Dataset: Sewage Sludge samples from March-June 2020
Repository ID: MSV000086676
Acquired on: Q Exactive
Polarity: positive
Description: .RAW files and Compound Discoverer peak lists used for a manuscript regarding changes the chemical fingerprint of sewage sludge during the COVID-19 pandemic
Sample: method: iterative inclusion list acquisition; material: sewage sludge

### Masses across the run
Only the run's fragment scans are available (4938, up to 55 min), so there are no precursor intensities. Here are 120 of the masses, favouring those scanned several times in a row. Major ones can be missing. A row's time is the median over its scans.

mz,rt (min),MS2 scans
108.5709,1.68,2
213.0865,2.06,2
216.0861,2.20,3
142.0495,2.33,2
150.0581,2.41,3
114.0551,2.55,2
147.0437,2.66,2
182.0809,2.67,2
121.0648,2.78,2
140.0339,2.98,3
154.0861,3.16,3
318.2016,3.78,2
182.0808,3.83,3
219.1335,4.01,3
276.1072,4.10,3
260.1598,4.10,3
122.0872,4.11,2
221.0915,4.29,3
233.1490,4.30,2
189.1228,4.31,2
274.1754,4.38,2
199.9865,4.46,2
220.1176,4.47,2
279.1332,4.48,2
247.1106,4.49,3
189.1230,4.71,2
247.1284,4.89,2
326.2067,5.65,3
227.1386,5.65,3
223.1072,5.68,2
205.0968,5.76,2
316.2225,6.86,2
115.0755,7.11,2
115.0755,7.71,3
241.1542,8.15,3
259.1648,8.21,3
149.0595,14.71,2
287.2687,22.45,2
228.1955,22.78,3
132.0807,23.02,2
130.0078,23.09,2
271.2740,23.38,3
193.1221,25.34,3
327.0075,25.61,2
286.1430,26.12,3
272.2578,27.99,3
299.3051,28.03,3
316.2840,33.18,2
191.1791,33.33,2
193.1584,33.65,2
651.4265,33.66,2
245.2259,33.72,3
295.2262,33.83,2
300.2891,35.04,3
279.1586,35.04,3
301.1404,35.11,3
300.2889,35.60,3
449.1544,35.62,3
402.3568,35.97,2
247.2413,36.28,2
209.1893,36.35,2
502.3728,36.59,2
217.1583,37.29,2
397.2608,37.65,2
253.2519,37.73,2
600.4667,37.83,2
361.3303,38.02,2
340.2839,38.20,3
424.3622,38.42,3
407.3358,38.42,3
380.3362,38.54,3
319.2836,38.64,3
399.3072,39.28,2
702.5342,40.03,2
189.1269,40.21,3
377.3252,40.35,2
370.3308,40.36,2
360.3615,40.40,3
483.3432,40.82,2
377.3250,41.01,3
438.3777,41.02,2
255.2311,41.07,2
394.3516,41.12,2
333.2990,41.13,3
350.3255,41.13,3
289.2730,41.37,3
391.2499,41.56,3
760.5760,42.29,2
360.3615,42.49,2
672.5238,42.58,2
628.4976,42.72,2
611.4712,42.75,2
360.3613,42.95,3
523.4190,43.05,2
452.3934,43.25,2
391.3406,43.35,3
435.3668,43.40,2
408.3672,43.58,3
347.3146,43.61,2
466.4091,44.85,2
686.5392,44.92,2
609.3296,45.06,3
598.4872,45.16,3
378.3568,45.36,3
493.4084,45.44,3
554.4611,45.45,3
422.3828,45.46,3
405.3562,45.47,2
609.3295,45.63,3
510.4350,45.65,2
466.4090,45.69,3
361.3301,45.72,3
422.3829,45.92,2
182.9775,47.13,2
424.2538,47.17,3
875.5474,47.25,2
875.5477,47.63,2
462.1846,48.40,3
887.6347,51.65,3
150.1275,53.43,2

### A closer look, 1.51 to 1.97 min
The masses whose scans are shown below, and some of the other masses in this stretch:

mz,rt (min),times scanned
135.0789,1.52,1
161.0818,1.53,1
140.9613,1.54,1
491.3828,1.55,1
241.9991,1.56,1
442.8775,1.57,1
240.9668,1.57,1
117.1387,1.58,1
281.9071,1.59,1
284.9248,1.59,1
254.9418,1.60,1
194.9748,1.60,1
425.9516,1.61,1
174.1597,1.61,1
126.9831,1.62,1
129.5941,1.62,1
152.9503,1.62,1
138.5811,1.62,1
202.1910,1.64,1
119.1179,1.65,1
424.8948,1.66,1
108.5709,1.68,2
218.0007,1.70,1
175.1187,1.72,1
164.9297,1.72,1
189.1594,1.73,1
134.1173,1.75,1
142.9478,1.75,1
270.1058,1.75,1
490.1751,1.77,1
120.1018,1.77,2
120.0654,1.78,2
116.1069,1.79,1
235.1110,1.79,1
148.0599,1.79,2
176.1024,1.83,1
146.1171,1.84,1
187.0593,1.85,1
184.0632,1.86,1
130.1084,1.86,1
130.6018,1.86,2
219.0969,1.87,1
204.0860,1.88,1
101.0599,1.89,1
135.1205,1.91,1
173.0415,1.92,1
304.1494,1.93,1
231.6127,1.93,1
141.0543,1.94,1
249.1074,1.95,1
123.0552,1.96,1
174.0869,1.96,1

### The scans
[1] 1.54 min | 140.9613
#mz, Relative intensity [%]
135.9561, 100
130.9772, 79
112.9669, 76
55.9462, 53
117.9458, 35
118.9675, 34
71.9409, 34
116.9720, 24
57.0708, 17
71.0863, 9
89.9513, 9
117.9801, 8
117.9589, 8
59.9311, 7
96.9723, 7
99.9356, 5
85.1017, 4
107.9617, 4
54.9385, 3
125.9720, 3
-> Reads as inorganic or metal-containing ion. (p = 0.80)

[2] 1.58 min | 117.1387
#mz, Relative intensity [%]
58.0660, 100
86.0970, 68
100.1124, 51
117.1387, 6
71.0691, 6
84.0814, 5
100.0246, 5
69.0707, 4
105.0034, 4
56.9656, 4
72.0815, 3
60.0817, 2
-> Likely formula C6H16N2 ([M+H]+, ion C6H17N2+). (p = 0.70). Likely class: Organonitrogen compounds.
Peaks:
  58.0660 = C3H8N+ loss of C3H9N
  86.0970 = C5H12N+ loss of CH5N
  100.1124 = C6H14N+ loss of NH3
  117.1387 = C6H17N2+ (precursor)

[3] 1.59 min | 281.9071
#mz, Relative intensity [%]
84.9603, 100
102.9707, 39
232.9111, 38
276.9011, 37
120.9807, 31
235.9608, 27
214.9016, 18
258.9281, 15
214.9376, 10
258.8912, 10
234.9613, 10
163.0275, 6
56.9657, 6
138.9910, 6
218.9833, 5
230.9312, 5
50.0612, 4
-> Reads as inorganic or metal-containing ion. (p = 0.80)

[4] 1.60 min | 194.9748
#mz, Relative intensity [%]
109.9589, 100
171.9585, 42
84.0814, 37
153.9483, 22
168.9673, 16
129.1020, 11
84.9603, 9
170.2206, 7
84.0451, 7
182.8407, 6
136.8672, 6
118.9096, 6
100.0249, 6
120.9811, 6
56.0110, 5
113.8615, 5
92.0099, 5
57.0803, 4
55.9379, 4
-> Reads as inorganic or metal-containing ion. (p = 0.80)

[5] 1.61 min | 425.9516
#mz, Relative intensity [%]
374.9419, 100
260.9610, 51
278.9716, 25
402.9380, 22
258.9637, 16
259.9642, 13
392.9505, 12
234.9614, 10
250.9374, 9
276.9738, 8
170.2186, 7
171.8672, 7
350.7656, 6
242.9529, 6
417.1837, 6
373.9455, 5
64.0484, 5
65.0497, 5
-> Reads as inorganic or metal-containing ion. (p = 0.80)

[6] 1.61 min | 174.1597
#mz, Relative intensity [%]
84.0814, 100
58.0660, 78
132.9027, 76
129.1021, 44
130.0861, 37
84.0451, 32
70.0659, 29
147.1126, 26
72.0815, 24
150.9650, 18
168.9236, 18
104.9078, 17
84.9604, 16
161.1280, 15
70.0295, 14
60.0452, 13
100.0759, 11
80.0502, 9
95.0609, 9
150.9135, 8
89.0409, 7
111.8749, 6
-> Tentative composition C8H20N3O+. (p = 0.66). Likely class: Carboxylic acids and derivatives.
Peaks:
  58.0660 = C3H8N+ loss of C5H12N2O
  60.0452 = C2H6NO+ loss of C6H14N2
  70.0295 = C3H4NO+
  70.0659 = C4H8N+ loss of C4H12N2O
  72.0815 = C4H10N+ loss of C4H10N2O
  80.0502 = C5H6N+
  84.0451 = C4H6NO+
  84.0814 = C5H10N+ loss of C3H10N2O
  95.0609 = C5H7N2+
  100.0759 = C5H10NO+ loss of C3H10N2
  129.1021 = C6H13N2O+ loss of C2H7N

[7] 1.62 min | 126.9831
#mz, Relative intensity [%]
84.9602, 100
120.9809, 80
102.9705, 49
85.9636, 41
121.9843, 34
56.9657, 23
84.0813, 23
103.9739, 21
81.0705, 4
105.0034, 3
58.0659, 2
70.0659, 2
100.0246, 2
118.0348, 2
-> Reads as inorganic or metal-containing ion. (p = 0.80)

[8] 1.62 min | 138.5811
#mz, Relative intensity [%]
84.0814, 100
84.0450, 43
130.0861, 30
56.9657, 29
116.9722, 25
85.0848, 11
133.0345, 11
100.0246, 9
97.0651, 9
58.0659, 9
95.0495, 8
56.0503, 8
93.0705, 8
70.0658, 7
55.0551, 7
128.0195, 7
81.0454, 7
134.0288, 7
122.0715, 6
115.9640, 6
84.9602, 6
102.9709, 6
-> No confident formula. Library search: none.

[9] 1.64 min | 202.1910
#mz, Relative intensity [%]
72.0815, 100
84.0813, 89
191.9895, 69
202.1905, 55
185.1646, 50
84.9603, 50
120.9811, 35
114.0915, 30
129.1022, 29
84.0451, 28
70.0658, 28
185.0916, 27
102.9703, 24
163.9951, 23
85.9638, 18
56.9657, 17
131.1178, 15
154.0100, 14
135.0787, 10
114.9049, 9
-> Tentative composition C10H24N3O+. (p = 0.89).
Peaks:
  70.0658 = C4H8N+ loss of C6H16N2O
  72.0815 = C4H10N+ loss of C6H14N2O
  84.0451 = C4H6NO+
  84.0813 = C5H10N+ loss of C5H14N2O
  114.0915 = C6H12NO+ loss of C4H12N2
  129.1022 = C6H13N2O+ loss of C4H11N
  131.1178 = C6H15N2O+ loss of C4H9N
  185.1646 = C10H21N2O+ loss of NH3
  202.1905 = C10H24N3O+ (precursor)
Chance of each structure for C10H23N3O [M+H]+:
  N-[4-(4-aminobutylamino)butyl]acetamide, CC(=O)NCCCCNCCCCN (0.29)
  not listed (0.71)

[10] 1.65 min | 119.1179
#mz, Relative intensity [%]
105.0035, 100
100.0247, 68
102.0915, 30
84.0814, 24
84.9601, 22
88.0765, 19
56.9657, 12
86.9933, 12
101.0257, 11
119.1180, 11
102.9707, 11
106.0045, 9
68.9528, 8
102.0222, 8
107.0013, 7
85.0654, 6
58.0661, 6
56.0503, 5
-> Tentative composition C5H15N2O+. This spectrum alone may not be enough to confirm it. Much of the strong signal is not assigned to this ion.

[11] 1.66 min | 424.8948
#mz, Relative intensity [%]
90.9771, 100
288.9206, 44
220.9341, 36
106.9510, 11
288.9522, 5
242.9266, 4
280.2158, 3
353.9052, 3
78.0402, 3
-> Reads as inorganic or metal-containing ion. (p = 0.80)

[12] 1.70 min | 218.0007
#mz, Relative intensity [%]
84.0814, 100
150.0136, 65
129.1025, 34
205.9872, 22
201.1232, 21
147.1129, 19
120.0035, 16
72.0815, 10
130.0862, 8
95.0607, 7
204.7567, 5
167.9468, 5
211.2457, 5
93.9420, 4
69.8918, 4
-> No confident formula. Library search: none.

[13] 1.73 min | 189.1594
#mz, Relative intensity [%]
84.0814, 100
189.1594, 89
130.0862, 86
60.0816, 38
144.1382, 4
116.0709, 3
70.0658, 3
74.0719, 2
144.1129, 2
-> The ion is C9H21N2O2+. (p = 1.00). Likely class: Carboxylic acids and derivatives.
Peaks:
  60.0816 = C3H10N+ loss of C6H11NO2
  84.0814 = C5H10N+ loss of C4H11NO2
  130.0862 = C6H12NO2+ loss of C3H9N
  144.1382 = C8H18NO+ loss of CH3NO
  189.1594 = C9H21N2O2+ (precursor)

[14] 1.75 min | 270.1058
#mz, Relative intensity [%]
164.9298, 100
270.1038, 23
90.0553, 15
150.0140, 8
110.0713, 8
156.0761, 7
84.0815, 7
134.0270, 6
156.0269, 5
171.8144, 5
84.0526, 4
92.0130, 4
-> The ion is C9H17N3NaO5+. Another ion of the same compound would help confirm this. Much of the strong signal is not assigned to this ion.

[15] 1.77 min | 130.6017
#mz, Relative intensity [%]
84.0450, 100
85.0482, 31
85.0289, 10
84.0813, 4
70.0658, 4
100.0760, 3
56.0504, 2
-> No confident formula. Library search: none.

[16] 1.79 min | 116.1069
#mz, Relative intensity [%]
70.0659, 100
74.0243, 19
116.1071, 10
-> The ion is C6H14NO+. Another ion of the same compound would help confirm this. (p = 0.94).
Peaks:
  70.0659 = C4H8N+ loss of C2H6O
  116.1071 = C6H14NO+ (precursor)

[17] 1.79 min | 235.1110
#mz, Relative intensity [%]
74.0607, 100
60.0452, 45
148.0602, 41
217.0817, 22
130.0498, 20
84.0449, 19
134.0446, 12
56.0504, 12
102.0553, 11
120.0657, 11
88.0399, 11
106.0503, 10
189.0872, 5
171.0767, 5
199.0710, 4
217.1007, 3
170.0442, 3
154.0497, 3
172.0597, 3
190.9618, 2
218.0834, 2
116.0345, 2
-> Low-mass fragments fit 130.0498 C5H8NO3+, 120.0657 C4H10NO3+, 106.0503 C3H8NO3+, 102.0553 C4H8NO2+, 88.0399 C3H6NO2+, 84.0449 C4H6NO+, 74.0607 C3H8NO+. Often a marker: 84.0449 (glutamate or glutamine fragment); isomers are possible. No confident formula. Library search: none.

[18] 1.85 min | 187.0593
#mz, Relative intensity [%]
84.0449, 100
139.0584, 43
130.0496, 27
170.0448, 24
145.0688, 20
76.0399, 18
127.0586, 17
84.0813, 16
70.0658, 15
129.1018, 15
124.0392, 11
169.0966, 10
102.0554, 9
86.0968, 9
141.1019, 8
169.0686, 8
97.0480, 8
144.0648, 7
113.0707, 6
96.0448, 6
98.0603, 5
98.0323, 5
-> Low-mass fragments fit 124.0392 C6H6NO2+, 113.0707 C5H9N2O+, 96.0448 C5H6NO+, 84.0449 C4H6NO+, 76.0399 C2H6NO2+. Often a marker: 84.0449 (glutamate or glutamine fragment); isomers are possible. No confident formula. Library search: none.

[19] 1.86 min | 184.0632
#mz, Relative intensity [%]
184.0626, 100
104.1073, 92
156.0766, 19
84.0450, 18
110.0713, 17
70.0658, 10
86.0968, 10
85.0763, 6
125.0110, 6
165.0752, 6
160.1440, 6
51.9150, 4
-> Precursor loses SO3 to 104.1073. Formula candidates: C5H14NO4S+, score 0.52. Under C5H14NO4S+: assigned product ions: 104.1073 C5H14NO+, 86.0968 C5H12N+, 84.0450 C4H6NO+, 70.0658 C4H8N+. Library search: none.

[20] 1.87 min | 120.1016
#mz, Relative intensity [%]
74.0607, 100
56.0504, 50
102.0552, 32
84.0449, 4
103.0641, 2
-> Likely formula C5H13NO2 ([M+H]+, ion C5H14NO2+). (p = 0.98).
Peaks:
  56.0504 = C3H6N+
  74.0607 = C3H8NO+ loss of C2H6O
Chance of each structure for C5H13NO2 [M+H]+:
  2-(ethylamino)propane-1,1-diol, CCNC(C)C(O)O (0.35)
  not listed (0.65)

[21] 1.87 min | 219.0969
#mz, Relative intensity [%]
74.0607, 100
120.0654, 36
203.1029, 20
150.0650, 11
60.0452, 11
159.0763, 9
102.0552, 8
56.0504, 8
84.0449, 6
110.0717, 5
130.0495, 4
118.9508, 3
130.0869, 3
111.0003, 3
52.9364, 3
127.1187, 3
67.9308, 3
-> Likely formula C8H14N2O5 ([M+H]+, ion C8H15N2O5+). (p = 0.96). Likely class: Carboxylic acids and derivatives.
Peaks:
  56.0504 = C3H6N+ loss of C5H9NO5
  60.0452 = C2H6NO+ loss of C6H9NO4
  74.0607 = C3H8NO+ loss of C5H7NO4
  84.0449 = C4H6NO+ loss of C4H9NO4
  102.0552 = C4H8NO2+ loss of C4H7NO3
  120.0654 = C4H10NO3+ loss of C4H5NO2
  130.0495 = C5H8NO3+ loss of C3H7NO2
  159.0763 = C6H11N2O3+ loss of C2H4O2

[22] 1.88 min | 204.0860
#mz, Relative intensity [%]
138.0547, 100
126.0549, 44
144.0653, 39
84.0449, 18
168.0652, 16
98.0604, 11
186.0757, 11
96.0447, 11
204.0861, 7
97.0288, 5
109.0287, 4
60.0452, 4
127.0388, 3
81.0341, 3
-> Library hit: N-acetylglucosamine; C8H15NO6; [M+H-H2O]+; O1C(O)C(N=C(C)O)C(O)C(O)C1CO. The spectrum does not separate it from N-Acetyl-D-Mannosamine (CC(=O)NC(C=O)C(O)C(O)C(O)CO). Class: Organic oxygen compounds / Organooxygen compounds.
Peaks:
  60.0452 = C2H6NO+ loss of C6H8O4
  81.0341 = C5H5O+ loss of C3H9NO4
  84.0449 = C4H6NO+ loss of C4H8O4
  96.0447 = C5H6NO+ loss of C3H8O4
  97.0288 = C5H5O2+ loss of C3H9NO3
  98.0604 = C5H8NO+ loss of C3H6O4
  109.0287 = C6H5O2+
  126.0549 = C6H8NO2+ loss of C2H6O3
  127.0388 = C6H7O3+ loss of C2H7NO2
  138.0547 = C7H8NO2+
  144.0653 = C6H10NO3+ loss of C2H4O2
  168.0652 = C8H10NO3+ loss of 2 H2O
  186.0757 = C8H12NO4+ loss of H2O
  204.0861 = C8H14NO5+ (precursor)

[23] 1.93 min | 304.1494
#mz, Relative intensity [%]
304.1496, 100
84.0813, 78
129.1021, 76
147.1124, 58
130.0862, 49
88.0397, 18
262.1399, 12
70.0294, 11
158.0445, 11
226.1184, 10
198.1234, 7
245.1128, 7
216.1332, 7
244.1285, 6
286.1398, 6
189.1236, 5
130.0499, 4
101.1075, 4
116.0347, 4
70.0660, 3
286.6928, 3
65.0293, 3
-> Likely formula C12H21N3O6 ([M+H]+, ion C12H22N3O6+). (p = 0.99).
Peaks:
  70.0294 = C3H4NO+
  70.0660 = C4H8N+
  84.0813 = C5H10N+
  88.0397 = C3H6NO2+
  101.1075 = C5H13N2+
  116.0347 = C4H6NO3+ loss of C8H16N2O3
  129.1021 = C6H13N2O+ loss of C6H9NO5
  130.0499 = C5H8NO3+ loss of C7H14N2O3
  130.0862 = C6H12NO2+ loss of C6H10N2O4
  147.1124 = C6H15N2O2+ loss of C6H7NO4
  158.0445 = C6H8NO4+ loss of C6H14N2O2
  189.1236 = C8H17N2O3+ loss of C4H5NO3
  198.1234 = C9H16N3O2+ loss of C3H6O4
  226.1184 = C10H16N3O3+ loss of C2H6O3
  245.1128 = C10H17N2O5+ loss of C2H5NO
  262.1399 = C10H20N3O5+ loss of C2H2O
  286.1398 = C12H20N3O5+ loss of H2O
  304.1496 = C12H22N3O6+ (precursor)

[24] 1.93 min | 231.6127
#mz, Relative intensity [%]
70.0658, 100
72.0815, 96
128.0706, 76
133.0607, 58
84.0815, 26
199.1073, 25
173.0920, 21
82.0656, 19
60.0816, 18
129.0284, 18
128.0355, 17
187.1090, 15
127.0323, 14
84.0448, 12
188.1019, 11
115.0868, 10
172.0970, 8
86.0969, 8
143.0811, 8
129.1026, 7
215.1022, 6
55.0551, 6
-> No confident formula. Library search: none.

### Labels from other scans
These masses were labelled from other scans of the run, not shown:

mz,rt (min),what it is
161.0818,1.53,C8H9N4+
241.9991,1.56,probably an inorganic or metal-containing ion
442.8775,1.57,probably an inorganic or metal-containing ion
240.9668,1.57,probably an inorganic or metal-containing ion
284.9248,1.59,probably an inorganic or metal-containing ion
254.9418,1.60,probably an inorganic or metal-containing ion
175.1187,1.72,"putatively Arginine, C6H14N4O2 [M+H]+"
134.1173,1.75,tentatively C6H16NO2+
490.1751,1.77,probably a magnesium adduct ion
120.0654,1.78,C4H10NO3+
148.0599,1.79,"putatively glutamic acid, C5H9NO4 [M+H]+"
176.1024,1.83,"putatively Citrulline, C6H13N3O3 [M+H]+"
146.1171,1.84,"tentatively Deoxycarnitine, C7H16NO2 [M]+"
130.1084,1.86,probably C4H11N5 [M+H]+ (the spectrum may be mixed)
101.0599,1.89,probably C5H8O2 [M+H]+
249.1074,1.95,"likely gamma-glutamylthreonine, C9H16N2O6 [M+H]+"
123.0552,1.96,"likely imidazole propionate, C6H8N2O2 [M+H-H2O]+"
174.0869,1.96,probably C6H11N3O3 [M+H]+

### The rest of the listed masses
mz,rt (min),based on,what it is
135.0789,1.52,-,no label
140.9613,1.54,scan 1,probably an inorganic or metal-containing ion
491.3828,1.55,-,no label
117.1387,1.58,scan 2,probably C6H16N2 [M+H]+
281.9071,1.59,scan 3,probably an inorganic or metal-containing ion
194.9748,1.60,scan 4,probably an inorganic or metal-containing ion
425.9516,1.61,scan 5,probably an inorganic or metal-containing ion
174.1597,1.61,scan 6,tentatively C8H20N3O+
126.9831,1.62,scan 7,probably an inorganic or metal-containing ion
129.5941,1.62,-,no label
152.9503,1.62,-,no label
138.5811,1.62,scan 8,no label
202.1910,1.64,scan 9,tentatively C10H24N3O+
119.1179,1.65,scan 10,tentatively C5H15N2O+ (the spectrum may be mixed)
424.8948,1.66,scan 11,probably an inorganic or metal-containing ion
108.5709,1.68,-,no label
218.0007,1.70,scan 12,no label
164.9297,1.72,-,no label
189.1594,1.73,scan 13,C9H21N2O2+
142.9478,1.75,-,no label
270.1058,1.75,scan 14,probably C9H17N3NaO5+ (the spectrum may be mixed)
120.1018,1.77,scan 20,probably C5H13NO2 [M+H]+
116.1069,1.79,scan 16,probably C6H14NO+
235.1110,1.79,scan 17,no label
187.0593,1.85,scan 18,no label
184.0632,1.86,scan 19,no label
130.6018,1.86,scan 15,no label
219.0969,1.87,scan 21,probably C8H14N2O5 [M+H]+
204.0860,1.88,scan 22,"putatively N-acetylglucosamine or an isomer, C8H15NO6 [M+H-H2O]+"
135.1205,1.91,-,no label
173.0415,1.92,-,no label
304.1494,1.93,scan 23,probably C12H21N3O6 [M+H]+
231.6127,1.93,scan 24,no label
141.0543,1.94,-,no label